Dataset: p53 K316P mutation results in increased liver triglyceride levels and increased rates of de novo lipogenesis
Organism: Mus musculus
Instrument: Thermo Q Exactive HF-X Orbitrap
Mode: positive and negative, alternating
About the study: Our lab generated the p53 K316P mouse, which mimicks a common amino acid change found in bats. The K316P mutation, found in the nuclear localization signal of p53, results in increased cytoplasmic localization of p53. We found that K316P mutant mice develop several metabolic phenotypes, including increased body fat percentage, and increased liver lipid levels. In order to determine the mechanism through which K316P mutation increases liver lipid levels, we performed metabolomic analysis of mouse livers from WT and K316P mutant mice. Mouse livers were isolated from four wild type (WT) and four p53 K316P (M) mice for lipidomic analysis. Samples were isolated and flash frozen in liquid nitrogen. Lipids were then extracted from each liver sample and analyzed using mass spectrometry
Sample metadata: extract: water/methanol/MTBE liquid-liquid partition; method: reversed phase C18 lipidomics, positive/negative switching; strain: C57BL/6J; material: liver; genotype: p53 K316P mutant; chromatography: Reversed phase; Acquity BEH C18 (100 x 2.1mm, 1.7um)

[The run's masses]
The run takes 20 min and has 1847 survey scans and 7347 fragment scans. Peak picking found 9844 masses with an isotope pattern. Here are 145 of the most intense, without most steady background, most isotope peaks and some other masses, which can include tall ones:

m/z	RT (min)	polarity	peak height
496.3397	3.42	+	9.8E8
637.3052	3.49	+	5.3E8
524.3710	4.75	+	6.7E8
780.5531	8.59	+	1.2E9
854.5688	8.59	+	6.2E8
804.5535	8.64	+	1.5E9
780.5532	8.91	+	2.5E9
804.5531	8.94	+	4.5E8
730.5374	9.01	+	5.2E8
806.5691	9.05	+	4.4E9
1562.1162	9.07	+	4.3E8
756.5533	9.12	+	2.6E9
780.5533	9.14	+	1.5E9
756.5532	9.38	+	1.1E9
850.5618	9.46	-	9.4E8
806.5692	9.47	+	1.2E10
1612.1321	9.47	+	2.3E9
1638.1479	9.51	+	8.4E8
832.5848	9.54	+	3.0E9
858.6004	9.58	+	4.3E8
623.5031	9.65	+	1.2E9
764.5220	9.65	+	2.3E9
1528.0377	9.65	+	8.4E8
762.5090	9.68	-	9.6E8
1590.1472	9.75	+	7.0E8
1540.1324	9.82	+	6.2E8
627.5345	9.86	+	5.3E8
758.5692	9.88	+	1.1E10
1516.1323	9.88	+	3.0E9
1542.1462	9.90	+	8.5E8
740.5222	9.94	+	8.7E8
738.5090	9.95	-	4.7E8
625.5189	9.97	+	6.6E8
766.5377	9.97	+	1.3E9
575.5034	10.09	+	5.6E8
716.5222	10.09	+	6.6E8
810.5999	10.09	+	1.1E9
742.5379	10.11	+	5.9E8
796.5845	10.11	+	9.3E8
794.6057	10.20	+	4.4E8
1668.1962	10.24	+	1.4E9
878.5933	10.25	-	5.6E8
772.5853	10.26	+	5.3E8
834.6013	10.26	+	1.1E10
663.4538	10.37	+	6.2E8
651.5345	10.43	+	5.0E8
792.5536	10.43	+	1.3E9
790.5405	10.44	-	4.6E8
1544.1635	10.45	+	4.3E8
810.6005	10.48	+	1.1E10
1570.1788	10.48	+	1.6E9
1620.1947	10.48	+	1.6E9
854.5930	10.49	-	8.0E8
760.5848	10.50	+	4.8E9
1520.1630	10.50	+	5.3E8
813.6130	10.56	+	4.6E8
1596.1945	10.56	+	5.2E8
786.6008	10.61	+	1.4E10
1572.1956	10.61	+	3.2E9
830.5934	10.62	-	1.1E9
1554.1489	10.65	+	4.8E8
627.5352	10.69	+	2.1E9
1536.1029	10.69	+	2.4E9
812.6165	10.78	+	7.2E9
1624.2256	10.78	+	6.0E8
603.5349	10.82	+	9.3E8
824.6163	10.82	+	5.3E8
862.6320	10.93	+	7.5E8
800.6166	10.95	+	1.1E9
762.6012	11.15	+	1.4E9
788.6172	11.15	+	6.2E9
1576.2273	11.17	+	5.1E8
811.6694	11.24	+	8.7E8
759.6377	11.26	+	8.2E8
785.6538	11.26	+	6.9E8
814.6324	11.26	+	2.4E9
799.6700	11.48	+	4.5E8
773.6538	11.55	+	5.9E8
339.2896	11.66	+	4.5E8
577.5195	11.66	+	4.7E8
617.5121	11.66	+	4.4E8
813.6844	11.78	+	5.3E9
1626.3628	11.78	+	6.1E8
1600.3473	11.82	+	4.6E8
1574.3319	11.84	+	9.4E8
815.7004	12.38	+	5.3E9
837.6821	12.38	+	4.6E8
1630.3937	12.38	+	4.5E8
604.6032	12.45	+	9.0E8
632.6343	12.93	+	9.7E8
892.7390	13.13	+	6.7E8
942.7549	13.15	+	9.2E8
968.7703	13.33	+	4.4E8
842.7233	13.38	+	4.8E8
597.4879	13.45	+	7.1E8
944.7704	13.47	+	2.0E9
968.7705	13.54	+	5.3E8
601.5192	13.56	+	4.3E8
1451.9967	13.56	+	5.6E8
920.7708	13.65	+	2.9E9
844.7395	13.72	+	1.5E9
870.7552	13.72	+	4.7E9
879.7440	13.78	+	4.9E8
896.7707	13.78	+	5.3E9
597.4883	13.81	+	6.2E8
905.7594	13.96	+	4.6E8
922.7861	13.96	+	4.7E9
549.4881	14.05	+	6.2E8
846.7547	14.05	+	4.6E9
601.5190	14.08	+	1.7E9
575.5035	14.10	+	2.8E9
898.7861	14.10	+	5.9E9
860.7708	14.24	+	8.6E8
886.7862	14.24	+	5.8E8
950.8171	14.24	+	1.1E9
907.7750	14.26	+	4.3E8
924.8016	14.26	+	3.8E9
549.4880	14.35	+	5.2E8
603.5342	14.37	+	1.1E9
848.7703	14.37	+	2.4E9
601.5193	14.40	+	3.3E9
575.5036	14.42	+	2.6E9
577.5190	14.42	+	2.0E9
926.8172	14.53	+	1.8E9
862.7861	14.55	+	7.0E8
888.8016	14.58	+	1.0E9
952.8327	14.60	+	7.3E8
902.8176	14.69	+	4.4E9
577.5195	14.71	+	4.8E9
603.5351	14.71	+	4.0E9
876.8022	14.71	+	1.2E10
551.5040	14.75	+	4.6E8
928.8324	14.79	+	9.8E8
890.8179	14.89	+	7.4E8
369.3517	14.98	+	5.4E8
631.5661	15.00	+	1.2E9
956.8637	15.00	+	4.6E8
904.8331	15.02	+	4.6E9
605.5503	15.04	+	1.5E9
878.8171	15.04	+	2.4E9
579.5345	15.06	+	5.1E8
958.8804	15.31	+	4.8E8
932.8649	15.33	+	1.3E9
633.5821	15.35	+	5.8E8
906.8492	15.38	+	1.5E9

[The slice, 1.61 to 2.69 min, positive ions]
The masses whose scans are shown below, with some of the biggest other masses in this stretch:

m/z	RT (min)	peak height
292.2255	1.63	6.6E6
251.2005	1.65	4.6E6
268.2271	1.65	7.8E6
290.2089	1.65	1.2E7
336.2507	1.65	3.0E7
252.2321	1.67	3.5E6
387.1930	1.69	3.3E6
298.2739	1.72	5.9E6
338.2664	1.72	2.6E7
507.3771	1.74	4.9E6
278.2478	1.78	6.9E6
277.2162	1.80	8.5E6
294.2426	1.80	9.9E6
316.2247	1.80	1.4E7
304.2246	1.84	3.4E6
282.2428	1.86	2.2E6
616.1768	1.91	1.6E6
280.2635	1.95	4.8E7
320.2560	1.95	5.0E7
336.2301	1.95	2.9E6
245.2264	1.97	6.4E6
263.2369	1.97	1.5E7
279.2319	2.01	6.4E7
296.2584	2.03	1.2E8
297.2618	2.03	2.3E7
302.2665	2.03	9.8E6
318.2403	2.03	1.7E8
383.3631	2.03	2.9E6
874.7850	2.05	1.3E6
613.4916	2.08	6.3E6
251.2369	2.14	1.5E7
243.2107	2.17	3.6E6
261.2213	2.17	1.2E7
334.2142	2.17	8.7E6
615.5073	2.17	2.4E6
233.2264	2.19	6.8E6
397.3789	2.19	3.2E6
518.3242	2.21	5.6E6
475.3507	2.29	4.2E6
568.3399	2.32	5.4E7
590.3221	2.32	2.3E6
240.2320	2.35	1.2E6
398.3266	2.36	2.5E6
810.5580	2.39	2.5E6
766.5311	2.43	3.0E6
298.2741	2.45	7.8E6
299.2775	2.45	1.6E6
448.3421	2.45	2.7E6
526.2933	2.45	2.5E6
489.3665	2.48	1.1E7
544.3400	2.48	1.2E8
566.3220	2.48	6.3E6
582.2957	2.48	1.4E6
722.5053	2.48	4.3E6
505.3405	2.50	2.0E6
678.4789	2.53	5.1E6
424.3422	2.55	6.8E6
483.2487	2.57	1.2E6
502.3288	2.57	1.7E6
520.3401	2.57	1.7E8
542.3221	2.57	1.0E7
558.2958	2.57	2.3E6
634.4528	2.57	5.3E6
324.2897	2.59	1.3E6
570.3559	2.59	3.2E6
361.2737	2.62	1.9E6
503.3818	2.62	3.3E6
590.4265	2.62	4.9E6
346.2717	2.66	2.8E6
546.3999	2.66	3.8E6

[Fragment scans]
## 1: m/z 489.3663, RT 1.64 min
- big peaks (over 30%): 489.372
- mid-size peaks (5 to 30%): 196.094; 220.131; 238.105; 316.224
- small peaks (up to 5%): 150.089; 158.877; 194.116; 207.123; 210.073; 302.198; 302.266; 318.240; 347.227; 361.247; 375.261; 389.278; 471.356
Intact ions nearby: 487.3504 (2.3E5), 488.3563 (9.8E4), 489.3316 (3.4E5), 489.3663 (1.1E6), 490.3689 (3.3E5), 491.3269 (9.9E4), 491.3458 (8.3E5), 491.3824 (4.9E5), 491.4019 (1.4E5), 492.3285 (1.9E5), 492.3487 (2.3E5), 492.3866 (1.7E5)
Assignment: No annotation.

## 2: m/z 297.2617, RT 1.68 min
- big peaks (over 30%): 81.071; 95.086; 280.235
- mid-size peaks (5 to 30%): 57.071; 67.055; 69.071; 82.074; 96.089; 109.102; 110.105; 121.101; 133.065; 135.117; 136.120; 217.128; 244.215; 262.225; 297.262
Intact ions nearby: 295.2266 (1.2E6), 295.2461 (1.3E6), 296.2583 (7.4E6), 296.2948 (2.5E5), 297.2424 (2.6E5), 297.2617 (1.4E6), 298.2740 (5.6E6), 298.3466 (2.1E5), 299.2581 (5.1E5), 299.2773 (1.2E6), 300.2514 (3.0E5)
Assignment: Ion formula C18H34NO2+; adduct and structure open. The selected precursor is its M+1 isotope peak. Confidence 0.96.

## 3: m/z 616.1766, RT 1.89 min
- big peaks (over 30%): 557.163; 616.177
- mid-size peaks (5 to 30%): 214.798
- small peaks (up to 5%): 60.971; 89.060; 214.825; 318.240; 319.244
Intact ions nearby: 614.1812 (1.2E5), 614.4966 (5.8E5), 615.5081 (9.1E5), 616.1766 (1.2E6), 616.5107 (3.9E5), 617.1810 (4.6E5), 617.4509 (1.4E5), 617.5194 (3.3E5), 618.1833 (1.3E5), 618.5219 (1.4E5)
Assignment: Ranked ion formulas (unconfirmed): C24H36NNaO14P+, score 0.19. The spectrum may be mixed.

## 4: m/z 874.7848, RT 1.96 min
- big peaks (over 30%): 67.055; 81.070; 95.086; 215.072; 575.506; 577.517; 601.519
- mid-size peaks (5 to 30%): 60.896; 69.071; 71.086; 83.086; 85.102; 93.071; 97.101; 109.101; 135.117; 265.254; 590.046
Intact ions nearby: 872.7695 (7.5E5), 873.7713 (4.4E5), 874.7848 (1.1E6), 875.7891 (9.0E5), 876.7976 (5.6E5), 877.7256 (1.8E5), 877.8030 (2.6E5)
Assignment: Lipid: TG 52:3 (C55H100O6, [M+NH4]+).
Assigned peaks:
  67.055 C5H7+
  69.071 C5H9+
  71.086 C5H11+
  81.070 C6H9+
  83.086 C6H11+
  85.102 C6H13+
  93.071 C7H9+
  95.086 C7H11+
  97.101 C7H13+
  109.101 C8H13+
  135.117 C10H15+
  215.072 C13H11O3+
  265.254 C18H33O+
  575.506 C37H67O4+

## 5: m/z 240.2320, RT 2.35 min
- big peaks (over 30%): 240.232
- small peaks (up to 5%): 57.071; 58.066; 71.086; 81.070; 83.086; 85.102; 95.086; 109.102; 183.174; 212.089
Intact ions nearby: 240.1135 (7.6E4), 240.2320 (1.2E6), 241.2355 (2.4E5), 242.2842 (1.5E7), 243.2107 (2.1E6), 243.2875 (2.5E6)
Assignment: Ion formula C15H30NO+; adduct and structure open. Confidence 1.00.
Assigned peaks:
  57.071 C4H9+ (C11H21NO lost)
  58.066 C3H8N+ (C12H22O lost)
  71.086 C5H11+ (C10H19NO lost)
  81.070 C6H9+ (C9H21NO lost)
  83.086 C6H11+ (C9H19NO lost)
  85.102 C6H13+ (C9H17NO lost)
  95.086 C7H11+ (C8H19NO lost)
  109.102 C8H13+ (C7H17NO lost)
  183.174 C12H23O+ (C3H7N lost)
  240.232 C15H30NO+ (precursor)

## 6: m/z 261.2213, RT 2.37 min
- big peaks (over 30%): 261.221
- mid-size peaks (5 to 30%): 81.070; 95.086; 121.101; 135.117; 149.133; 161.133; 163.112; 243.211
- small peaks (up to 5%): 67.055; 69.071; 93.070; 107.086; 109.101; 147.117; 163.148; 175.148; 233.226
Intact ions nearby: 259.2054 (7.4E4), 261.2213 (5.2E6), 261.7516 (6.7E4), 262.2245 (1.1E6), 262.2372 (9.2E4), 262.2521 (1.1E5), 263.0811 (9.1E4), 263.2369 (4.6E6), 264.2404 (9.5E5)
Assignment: Ion formula C18H29O+; adduct and structure open. Confidence 1.00.
Assigned peaks:
  67.055 C5H7+ (C13H22O lost)
  69.071 C5H9+ (C13H20O lost)
  81.070 C6H9+ (C12H20O lost)
  93.070 C7H9+ (C11H20O lost)
  95.086 C7H11+ (C11H18O lost)
  107.086 C8H11+ (C10H18O lost)
  109.101 C8H13+ (C10H16O lost)
  121.101 C9H13+ (C9H16O lost)
  135.117 C10H15+ (C8H14O lost)
  147.117 C11H15+ (C7H14O lost)
  149.133 C11H17+ (C7H12O lost)
  161.133 C12H17+ (C6H12O lost)
  163.112 C11H15O+ (C7H14 lost)
  175.148 C13H19+ (C5H10O lost)
  243.211 C18H27+ (H2O lost)
  261.221 C18H29O+ (precursor)

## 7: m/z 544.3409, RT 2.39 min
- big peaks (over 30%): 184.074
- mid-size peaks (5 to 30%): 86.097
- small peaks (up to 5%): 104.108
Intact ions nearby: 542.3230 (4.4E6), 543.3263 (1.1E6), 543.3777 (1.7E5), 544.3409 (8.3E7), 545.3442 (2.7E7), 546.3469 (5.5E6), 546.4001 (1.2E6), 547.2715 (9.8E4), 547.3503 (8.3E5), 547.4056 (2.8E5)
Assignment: Lipid: LPC 20:4 (C28H50NO7P, [M+H]+). The chain is known only by its carbons and double bonds.
Assigned peaks:
  86.097 C5H12N+
  184.074 C5H15NO4P+

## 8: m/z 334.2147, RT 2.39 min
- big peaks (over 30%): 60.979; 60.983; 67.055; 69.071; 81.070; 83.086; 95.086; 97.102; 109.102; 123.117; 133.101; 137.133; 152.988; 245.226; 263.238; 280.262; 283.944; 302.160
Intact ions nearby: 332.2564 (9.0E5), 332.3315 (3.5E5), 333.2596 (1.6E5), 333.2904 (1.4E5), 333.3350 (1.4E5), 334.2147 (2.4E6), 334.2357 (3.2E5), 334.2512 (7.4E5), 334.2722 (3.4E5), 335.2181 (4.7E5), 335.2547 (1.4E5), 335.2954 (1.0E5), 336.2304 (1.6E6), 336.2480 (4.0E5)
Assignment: Ion formula C18H33KNO2+; adduct and structure open. Another ion of the same compound would help confirm this. Confidence 0.97.
Assigned peaks:
  67.055 C5H7+
  69.071 C5H9+
  81.070 C6H9+
  83.086 C6H11+
  95.086 C7H11+
  97.102 C7H13+
  109.102 C8H13+
  123.117 C9H15+
  133.101 C10H13+
  137.133 C10H17+ (C8H16KNO2 lost)
  245.226 C18H29+
  263.238 C18H31O+ (H2KNO lost)

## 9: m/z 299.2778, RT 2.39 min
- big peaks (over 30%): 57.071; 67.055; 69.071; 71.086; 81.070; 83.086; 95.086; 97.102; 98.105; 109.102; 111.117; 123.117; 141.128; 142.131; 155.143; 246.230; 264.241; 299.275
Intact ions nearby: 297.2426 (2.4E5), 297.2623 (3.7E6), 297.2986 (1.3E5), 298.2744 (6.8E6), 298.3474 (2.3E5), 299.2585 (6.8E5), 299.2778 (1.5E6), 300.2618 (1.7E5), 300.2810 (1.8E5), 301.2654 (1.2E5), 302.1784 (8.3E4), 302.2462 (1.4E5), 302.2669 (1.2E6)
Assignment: Losses from the precursor: H2O + NH3 to 264.241. Small ions: 111.117 C8H15+, 97.102 C7H13+, 95.086 C7H11+, 83.086 C6H11+, 81.070 C6H9+, 71.086 C5H11+, 69.071 C5H9+, 67.055 C5H7+, 57.071 C4H9+.

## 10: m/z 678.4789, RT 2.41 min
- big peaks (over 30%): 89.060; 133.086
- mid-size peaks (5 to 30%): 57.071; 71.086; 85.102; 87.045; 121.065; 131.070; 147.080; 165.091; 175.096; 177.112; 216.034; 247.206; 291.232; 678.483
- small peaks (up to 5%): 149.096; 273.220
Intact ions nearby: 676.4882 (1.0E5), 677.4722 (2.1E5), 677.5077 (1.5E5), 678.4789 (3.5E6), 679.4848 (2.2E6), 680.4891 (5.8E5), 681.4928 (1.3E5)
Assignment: Likely formula C35H64O11 ([M+NH4]+, ion C35H68NO11+). Confidence 0.98.
Candidates for C35H64O11 [M+NH4]+, with the chance of each:
  CCCCCCCCCc1ccc(OCCOCCOCCOCCOCCOCCOCCOCCOCCOCCO)cc1, p=0.29
  CCCCCCC(C)(C)c1ccc(OCCOCCOCCOCCOCCOCCOCCOCCOCCOCCO)cc1, p=0.14
  CC(C)C(C)CC(C)(C)c1ccc(OCCOCCOCCOCCOCCOCCOCCOCCOCCOCCO)cc1, p=0.06
  CC(C)CCCCCCc1ccc(OCCOCCOCCOCCOCCOCCOCCOCCOCCOCCO)cc1, p=0.03
  other, p=0.48
Assigned peaks:
  57.071 C4H9+
  71.086 C5H11+
  85.102 C6H13+
  87.045 C4H7O2+
  89.060 C4H9O2+
  121.065 C8H9O+
  131.070 C6H11O3+
  133.086 C6H13O3+
  147.080 C10H11O+
  149.096 C10H13O+
  175.096 C8H15O4+
  177.112 C8H17O4+
  247.206 C17H27O+
  291.232 C19H31O2+
  678.483 C35H68NO11+ (precursor)

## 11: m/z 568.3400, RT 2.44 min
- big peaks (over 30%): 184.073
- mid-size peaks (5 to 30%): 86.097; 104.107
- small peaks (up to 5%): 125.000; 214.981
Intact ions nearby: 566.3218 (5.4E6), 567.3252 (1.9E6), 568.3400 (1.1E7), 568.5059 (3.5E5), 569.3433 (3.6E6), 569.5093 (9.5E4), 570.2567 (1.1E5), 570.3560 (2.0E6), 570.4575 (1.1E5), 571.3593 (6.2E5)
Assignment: Level 3: LPC 22:6 | C30H50NO7P | [M+H]+.
Assigned peaks:
  86.097 C5H12N+
  104.107 C5H14NO+
  184.073 C5H15NO4P+

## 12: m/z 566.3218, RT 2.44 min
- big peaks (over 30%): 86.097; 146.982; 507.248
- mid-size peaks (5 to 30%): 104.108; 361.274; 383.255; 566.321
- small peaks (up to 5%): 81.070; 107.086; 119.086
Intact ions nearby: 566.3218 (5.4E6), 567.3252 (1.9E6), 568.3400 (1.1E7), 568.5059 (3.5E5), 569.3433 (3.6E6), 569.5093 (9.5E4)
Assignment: Appears at about the same time as scan 7, and together they fit one molecule, C28H50NO7P, as [M+H]+ there and [M+Na]+ here. So this ion is probably C28H50NNaO7P+.
Assigned peaks:
  86.097 C5H12N+
  104.108 C5H14NO+
  119.086 C9H11+
  146.982 C2H5NaO4P+
  507.248 C25H41NaO7P+ (C3H9N lost)
  566.321 C28H50NNaO7P+ (precursor)

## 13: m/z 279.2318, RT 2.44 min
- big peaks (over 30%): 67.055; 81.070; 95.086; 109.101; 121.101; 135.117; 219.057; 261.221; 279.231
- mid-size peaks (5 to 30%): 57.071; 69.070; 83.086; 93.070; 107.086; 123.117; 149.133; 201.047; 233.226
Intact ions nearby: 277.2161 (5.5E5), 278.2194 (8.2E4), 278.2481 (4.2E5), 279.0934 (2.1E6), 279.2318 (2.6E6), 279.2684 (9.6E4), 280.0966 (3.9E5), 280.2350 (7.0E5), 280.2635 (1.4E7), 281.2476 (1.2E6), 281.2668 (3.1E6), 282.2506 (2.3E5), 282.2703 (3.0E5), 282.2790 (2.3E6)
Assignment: Ion formula C18H31O2+; adduct and structure open. Confidence 1.00. Likely class: Fatty Acyls.
Assigned peaks:
  57.071 C4H9+
  67.055 C5H7+
  69.070 C5H9+
  81.070 C6H9+ (C12H22O2 lost)
  83.086 C6H11+ (C12H20O2 lost)
  93.070 C7H9+ (C11H22O2 lost)
  95.086 C7H11+ (C11H20O2 lost)
  107.086 C8H11+ (C10H20O2 lost)
  109.101 C8H13+ (C10H18O2 lost)
  121.101 C9H13+ (C9H18O2 lost)
  123.117 C9H15+ (C9H16O2 lost)
  135.117 C10H15+ (C8H16O2 lost)
  149.133 C11H17+ (C7H14O2 lost)
  233.226 C17H29+ (CH2O2 lost)
  261.221 C18H29O+ (H2O lost)
  279.231 C18H31O2+ (precursor)

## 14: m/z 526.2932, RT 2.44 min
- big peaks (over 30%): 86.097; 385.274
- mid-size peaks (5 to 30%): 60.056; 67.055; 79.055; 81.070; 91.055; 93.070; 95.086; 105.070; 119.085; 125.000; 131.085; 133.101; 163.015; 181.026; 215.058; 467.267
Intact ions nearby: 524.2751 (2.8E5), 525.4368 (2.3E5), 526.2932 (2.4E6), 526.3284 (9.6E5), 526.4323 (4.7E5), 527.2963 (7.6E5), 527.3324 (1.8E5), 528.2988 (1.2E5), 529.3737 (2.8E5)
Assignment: Ion formula C27H45NO7P+; adduct and structure open. Confidence 0.96.
Assigned peaks:
  67.055 C5H7+
  79.055 C6H7+
  81.070 C6H9+
  86.097 C5H12N+
  91.055 C7H7+
  93.070 C7H9+
  95.086 C7H11+
  105.070 C8H9+
  119.085 C9H11+
  125.000 C2H6O4P+
  131.085 C10H11+
  133.101 C10H13+
  163.015 C5H8O4P+
  181.026 C5H10O5P+
  215.058 C12H9NO3+•

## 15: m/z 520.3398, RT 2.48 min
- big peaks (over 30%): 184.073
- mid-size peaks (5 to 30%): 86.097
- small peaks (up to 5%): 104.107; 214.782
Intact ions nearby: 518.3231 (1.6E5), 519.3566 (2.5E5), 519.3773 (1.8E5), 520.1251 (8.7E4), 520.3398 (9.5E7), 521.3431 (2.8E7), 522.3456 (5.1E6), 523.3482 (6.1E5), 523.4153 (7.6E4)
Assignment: Fragments are those of a lysophosphatidylcholine. Mass fits LPC 18:2, C26H50NO7P, as [M+H]+.
Assigned peaks:
  86.097 C5H12N+
  104.107 C5H14NO+
  184.073 C5H15NO4P+

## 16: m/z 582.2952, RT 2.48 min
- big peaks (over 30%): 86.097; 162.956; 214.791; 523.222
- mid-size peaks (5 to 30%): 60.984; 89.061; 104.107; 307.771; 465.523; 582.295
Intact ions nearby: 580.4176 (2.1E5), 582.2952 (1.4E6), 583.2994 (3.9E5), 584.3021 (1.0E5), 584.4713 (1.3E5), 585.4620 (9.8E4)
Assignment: Comes out with scan 7, and together they fit one molecule, C28H50NO7P, as [M+H]+ there and [M+K]+ here. The ion is then C28H50KNO7P+.
Assigned peaks:
  86.097 C5H12N+
  104.107 C5H14NO+
  162.956 C2H5KO4P+
  523.222 C25H41KO7P+ (C3H9N lost)
  582.295 C28H50KNO7P+ (precursor)

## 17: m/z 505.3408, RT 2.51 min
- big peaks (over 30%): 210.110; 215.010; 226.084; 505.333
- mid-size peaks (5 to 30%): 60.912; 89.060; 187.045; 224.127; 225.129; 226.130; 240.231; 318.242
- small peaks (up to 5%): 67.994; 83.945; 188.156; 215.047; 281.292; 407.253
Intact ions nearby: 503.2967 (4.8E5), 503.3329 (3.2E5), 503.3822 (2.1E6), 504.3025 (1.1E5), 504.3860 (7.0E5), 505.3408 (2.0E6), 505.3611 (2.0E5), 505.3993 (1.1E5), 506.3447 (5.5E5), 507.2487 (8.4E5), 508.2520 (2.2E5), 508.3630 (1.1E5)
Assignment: Small ions: 89.060 C4H9O2+. Ranked ion formulas (unconfirmed): C25H50N2O6P+, score 0.20.

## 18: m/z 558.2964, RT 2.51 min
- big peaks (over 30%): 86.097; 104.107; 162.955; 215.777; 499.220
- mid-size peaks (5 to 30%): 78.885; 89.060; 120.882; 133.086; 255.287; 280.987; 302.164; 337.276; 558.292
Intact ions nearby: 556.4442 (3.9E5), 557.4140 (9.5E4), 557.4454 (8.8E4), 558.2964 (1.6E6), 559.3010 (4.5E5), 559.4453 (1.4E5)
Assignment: Comes out with scan 15, and the two masses fit one molecule, C26H50NO7P, as [M+H]+ there and [M+K]+ here. Likely the lipid LPC 18:2 (C26H50NO7P, [M+K]+). A better scan would help confirm this. Confidence 0.75.
Assigned peaks:
  86.097 C5H12N+
  104.107 C5H14NO+
  162.955 C2H5KO4P+
  337.276 C21H37O3+
  558.292 C26H50KNO7P+ (precursor)

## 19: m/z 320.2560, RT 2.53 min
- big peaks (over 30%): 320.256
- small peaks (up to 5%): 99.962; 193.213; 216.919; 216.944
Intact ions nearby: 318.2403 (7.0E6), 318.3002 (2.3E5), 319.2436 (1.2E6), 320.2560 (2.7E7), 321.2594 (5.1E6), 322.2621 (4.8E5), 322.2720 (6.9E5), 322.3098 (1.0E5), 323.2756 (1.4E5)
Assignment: Ion formula C18H35NNaO2+; adduct and structure open. Another ion of the same compound would help confirm this.

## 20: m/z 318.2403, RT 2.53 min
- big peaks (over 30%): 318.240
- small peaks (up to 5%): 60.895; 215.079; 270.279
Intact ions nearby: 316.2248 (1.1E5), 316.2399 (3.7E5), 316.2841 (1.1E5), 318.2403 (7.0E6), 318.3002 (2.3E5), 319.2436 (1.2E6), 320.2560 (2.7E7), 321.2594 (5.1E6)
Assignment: Ion formula C18H33NNaO2+; adduct and structure open. Another ion of the same compound would help confirm this.

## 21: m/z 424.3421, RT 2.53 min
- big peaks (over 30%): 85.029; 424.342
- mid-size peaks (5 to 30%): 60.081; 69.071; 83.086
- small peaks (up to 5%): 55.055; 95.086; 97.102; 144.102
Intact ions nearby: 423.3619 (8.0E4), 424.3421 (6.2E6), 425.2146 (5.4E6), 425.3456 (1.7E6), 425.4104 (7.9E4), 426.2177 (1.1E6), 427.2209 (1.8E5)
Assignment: Ion formula C25H46NO4+; adduct and structure open. Confidence 1.00.
Assigned peaks:
  60.081 C3H10N+
  69.071 C5H9+
  83.086 C6H11+
  85.029 C4H5O2+
  97.102 C7H13+
  424.342 C25H46NO4+ (precursor)

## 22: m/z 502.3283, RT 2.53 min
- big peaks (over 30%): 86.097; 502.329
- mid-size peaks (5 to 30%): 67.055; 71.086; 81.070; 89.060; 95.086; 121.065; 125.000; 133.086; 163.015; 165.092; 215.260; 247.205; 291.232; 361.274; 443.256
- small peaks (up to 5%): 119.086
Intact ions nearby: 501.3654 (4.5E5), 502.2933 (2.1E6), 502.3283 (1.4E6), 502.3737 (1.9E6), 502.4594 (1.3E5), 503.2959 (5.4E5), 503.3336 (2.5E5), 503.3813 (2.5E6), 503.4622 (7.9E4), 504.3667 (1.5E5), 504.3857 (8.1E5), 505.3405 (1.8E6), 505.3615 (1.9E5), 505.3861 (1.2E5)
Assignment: Tentative composition C26H49NO6P+. Confidence 0.72. The spectrum may be mixed.
Assigned peaks:
  67.055 C5H7+
  71.086 C5H11+
  81.070 C6H9+
  86.097 C5H12N+
  95.086 C7H11+
  119.086 C9H11+
  121.065 C8H9O+
  125.000 C2H6O4P+
  163.015 C5H8O4P+
  165.092 C10H13O2+
  291.232 C19H31O2+
  361.274 C23H37O3+
  443.256 C23H40O6P+ (C3H9N lost)
  502.329 C26H49NO6P+ (precursor)

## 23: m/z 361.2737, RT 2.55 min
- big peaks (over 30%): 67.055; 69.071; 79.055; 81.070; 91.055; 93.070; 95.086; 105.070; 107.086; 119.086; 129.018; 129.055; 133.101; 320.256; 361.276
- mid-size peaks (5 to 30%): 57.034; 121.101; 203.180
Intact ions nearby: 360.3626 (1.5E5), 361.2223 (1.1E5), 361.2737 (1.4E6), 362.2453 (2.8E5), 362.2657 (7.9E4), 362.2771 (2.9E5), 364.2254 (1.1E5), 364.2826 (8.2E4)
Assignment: Ion formula C23H37O3+; adduct and structure open. Confidence 1.00.
Assigned peaks:
  57.034 C3H5O+
  67.055 C5H7+
  69.071 C5H9+
  79.055 C6H7+
  81.070 C6H9+
  91.055 C7H7+
  93.070 C7H9+
  95.086 C7H11+
  105.070 C8H9+
  107.086 C8H11+
  119.086 C9H11+
  121.101 C9H13+
  129.055 C6H9O3+
  133.101 C10H13+
  203.180 C15H23+ (C8H14O3 lost)
  361.276 C23H37O3+ (precursor)

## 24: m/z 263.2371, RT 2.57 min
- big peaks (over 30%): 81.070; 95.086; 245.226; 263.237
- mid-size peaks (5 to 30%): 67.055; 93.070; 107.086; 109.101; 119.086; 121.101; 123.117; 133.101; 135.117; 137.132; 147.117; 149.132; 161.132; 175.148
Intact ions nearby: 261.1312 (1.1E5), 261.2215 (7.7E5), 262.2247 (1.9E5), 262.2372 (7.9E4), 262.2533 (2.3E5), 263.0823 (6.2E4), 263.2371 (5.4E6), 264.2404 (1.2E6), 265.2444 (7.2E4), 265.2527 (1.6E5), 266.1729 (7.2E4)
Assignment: Ion formula C18H31O+; adduct and structure open. Confidence 1.00. Likely class: Fatty Acyls.
Assigned peaks:
  67.055 C5H7+ (C13H24O lost)
  81.070 C6H9+ (C12H22O lost)
  93.070 C7H9+ (C11H22O lost)
  95.086 C7H11+ (C11H20O lost)
  107.086 C8H11+ (C10H20O lost)
  109.101 C8H13+ (C10H18O lost)
  119.086 C9H11+ (C9H20O lost)
  121.101 C9H13+ (C9H18O lost)
  123.117 C9H15+ (C9H16O lost)
  133.101 C10H13+ (C8H18O lost)
  135.117 C10H15+ (C8H16O lost)
  137.132 C10H17+ (C8H14O lost)
  147.117 C11H15+ (C7H16O lost)
  149.132 C11H17+ (C7H14O lost)
  161.132 C12H17+ (C6H14O lost)
  175.148 C13H19+ (C5H12O lost)
  245.226 C18H29+ (H2O lost)
  263.237 C18H31O+ (precursor)

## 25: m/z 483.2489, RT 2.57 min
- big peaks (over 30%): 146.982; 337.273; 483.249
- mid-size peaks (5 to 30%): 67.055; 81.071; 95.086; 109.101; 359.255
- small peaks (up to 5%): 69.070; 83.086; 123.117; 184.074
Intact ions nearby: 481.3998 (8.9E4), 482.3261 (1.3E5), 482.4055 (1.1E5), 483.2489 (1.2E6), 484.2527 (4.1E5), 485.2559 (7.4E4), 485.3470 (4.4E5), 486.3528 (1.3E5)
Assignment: Tentative composition C23H41NaO7P+. Another ion of the same compound would help confirm this. Confidence 0.90.
Assigned peaks:
  67.055 C5H7+
  69.070 C5H9+
  81.071 C6H9+
  83.086 C6H11+
  95.086 C7H11+
  109.101 C8H13+
  146.982 C2H5NaO4P+
  337.273 C19H38NaO3+ (C4H3O4P lost)
  483.249 C23H41NaO7P+ (precursor)

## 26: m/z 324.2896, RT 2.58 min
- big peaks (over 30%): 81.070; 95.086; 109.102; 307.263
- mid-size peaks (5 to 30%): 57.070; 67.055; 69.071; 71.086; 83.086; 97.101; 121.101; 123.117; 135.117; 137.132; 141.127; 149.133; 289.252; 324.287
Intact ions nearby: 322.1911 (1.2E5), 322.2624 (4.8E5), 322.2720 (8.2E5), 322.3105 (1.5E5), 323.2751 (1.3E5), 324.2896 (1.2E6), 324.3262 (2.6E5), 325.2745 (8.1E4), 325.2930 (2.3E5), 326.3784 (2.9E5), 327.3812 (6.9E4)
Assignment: Likely formula C20H34O2 ([M+NH4]+, ion C20H38NO2+). Confidence 0.83.
Assigned peaks:
  57.070 C4H9+
  67.055 C5H7+
  69.071 C5H9+
  71.086 C5H11+
  81.070 C6H9+
  83.086 C6H11+
  95.086 C7H11+
  97.101 C7H13+
  109.102 C8H13+
  121.101 C9H13+
  123.117 C9H15+
  135.117 C10H15+ (C10H23NO2 lost)
  137.132 C10H17+ (C10H21NO2 lost)
  141.127 C9H17O+ (C11H21NO lost)
  149.133 C11H17+ (C9H21NO2 lost)
  307.263 C20H35O2+ (NH3 lost)

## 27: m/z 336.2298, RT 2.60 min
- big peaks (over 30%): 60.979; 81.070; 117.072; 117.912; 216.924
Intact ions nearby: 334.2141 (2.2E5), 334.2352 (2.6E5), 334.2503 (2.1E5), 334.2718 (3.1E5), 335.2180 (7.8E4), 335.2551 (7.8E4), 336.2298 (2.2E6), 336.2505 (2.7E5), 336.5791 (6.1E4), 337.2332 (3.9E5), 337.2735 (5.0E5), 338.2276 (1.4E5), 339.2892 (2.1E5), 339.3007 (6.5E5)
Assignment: Ion formula C18H35KNO2+; adduct and structure open. Another ion of the same compound would help confirm this.

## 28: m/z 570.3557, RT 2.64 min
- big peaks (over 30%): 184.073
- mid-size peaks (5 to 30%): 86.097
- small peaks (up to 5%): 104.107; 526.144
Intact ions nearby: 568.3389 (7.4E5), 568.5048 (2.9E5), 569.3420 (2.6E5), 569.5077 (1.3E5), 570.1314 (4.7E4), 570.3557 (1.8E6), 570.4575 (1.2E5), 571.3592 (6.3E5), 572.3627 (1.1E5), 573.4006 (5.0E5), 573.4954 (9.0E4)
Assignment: lysophosphatidylcholine; LPC 22:5; C30H52NO7P; [M+H]+.
Assigned peaks:
  86.097 C5H12N+
  104.107 C5H14NO+
  184.073 C5H15NO4P+

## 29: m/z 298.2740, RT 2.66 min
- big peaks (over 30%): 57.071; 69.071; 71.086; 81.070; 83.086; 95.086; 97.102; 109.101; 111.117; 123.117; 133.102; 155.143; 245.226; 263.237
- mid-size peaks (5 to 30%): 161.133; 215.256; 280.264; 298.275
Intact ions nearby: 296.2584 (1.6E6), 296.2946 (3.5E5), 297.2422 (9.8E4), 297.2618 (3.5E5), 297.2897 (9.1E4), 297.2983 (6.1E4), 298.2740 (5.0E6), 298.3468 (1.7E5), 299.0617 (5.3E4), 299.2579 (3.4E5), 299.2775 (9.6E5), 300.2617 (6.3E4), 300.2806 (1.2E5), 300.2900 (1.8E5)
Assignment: Ion formula C18H36NO2+; adduct and structure open. Confidence 1.00.
Candidates for C18H35NO2 [M+H]+, with the chance of each:
  CCCCCCCCCC(=O)CCCCCCCC(N)=O (in silico), p=0.17
  8-(3-octyloxiran-2-yl)octanamide, CCCCCCCCC1OC1CCCCCCCC(N)=O, p=0.04
  other, p=0.79
Assigned peaks:
  57.071 C4H9+
  69.071 C5H9+
  71.086 C5H11+
  81.070 C6H9+
  83.086 C6H11+
  95.086 C7H11+
  97.102 C7H13+
  109.101 C8H13+ (C10H23NO2 lost)
  111.117 C8H15+ (C10H21NO2 lost)
  123.117 C9H15+ (C9H21NO2 lost)
  133.102 C10H13+
  155.143 C10H19O+ (C8H17NO lost)
  161.133 C12H17+
  245.226 C18H29+ (2 H2O + NH3 lost)
  263.237 C18H31O+ (H2O + NH3 lost)
  280.264 C18H34NO+ (H2O lost)
  298.275 C18H36NO2+ (precursor)

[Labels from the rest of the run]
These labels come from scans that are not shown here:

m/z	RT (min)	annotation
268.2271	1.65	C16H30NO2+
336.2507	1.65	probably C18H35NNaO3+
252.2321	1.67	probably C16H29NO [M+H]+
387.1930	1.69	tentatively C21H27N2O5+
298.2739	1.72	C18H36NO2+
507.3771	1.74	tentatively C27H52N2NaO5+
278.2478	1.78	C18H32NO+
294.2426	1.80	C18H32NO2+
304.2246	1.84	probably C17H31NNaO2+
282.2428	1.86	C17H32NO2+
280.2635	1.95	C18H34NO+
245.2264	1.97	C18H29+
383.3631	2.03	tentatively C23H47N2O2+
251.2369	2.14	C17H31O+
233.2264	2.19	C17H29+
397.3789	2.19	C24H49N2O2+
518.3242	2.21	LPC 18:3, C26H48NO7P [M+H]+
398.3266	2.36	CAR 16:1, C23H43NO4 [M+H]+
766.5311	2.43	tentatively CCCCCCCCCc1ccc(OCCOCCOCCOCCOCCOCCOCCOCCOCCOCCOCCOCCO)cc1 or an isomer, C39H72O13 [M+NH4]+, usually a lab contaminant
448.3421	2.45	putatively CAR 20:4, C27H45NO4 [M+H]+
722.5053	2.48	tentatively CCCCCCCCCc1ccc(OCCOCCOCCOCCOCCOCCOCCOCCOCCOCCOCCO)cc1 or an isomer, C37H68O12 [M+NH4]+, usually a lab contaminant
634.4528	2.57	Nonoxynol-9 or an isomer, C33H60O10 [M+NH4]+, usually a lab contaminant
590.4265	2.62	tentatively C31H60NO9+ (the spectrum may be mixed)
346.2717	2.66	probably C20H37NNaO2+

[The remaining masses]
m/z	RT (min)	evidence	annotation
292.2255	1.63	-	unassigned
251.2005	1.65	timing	probably [M+H-NH3]+ of the molecule that gives 268.2271 (C16H29NO2)
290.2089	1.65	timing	probably [M+Na]+ of the molecule that gives 268.2271 (C16H29NO2)
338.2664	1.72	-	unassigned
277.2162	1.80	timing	probably [M+H-NH3]+ of the molecule that gives 294.2426 (C18H31NO2)
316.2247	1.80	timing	probably [M+Na]+ of the molecule that gives 294.2426 (C18H31NO2)
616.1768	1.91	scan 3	unassigned
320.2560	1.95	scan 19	probably C18H35NNaO2+
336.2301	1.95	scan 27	probably C18H35KNO2+
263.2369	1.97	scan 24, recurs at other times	C18H31O+ (perhaps background, or a peak's tail)
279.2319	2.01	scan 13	C18H31O2+
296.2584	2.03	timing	probably [M+H]+ of the molecule that gives 318.2403 (C18H33NO2)
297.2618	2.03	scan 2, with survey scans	probably an isotope peak of 296.2584
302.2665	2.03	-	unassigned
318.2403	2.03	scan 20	probably C18H33NNaO2+, which with 296.2584 and 613.4916 fits [M+Na]+ of C18H33NO2
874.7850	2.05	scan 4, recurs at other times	TG 52:3, C55H100O6 [M+NH4]+ (perhaps background, or a peak's tail)
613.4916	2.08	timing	probably [2M+Na]+ of the molecule that gives 318.2403 (C18H33NO2)
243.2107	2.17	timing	probably an in-source fragment of the molecule that gives 261.2213 (C18H29O+)
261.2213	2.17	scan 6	C18H29O+
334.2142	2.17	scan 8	probably C18H33KNO2+
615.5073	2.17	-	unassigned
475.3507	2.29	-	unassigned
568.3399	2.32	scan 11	LPC 22:6, C30H50NO7P [M+H]+
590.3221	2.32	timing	probably [M+Na]+ of the molecule that gives 568.3399 (LPC 22:6)
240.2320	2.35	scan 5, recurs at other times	C15H30NO+ (perhaps background, or a peak's tail)
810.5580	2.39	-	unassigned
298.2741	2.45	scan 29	C18H36NO2+
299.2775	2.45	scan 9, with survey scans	probably an isotope peak of 298.2741
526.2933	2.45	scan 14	C27H45NO7P+
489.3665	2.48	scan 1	unassigned
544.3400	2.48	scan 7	LPC 20:4, C28H50NO7P [M+H]+
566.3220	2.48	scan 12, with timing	probably [M+Na]+ of the molecule that gives 544.3400 (LPC 20:4)
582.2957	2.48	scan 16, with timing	probably [M+K]+ of the molecule that gives 544.3400 (LPC 20:4)
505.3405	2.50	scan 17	unassigned
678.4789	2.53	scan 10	probably C35H64O11 [M+NH4]+
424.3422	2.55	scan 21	C25H46NO4+
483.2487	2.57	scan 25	tentatively C23H41NaO7P+
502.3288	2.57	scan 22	tentatively C26H49NO6P+ (the spectrum may be mixed)
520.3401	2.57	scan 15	LPC 18:2, C26H50NO7P [M+H]+
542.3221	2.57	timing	probably [M+Na]+ of the molecule that gives 520.3401 (LPC 18:2)
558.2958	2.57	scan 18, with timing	probably [M+K]+ of the molecule that gives 520.3401 (LPC 18:2)
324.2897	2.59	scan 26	probably C20H34O2 [M+NH4]+
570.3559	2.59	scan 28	LPC 22:5, C30H52NO7P [M+H]+
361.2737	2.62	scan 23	C23H37O3+
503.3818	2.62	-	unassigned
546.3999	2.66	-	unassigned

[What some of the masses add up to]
- At 1.65 min, 3 masses probably come from one molecule, C16H29NO2: 268.2271 [M+H]+, 290.2089 [M+Na]+ and 251.2005 [M+H-NH3]+.
- At 1.80 min, 3 masses probably come from one molecule, C18H31NO2: 294.2426 [M+H]+, 316.2247 [M+Na]+ and 277.2162 [M+H-NH3]+.
- At 2.03 min, 3 masses probably come from one molecule, C18H33NO2: 318.2403 [M+Na]+, 296.2584 [M+H]+ and 613.4916 [2M+Na]+.
- At 2.32 min, 2 masses probably come from one molecule, LPC 22:6 (C30H50NO7P): 568.3399 [M+H]+ and 590.3221 [M+Na]+.
- At 2.48 min, 3 masses probably come from one molecule, LPC 20:4 (C28H50NO7P): 544.3400 [M+H]+, 566.3220 [M+Na]+ and 582.2957 [M+K]+.
- At 2.57 min, 3 masses probably come from one molecule, LPC 18:2 (C26H50NO7P): 520.3401 [M+H]+, 542.3221 [M+Na]+ and 558.2958 [M+K]+.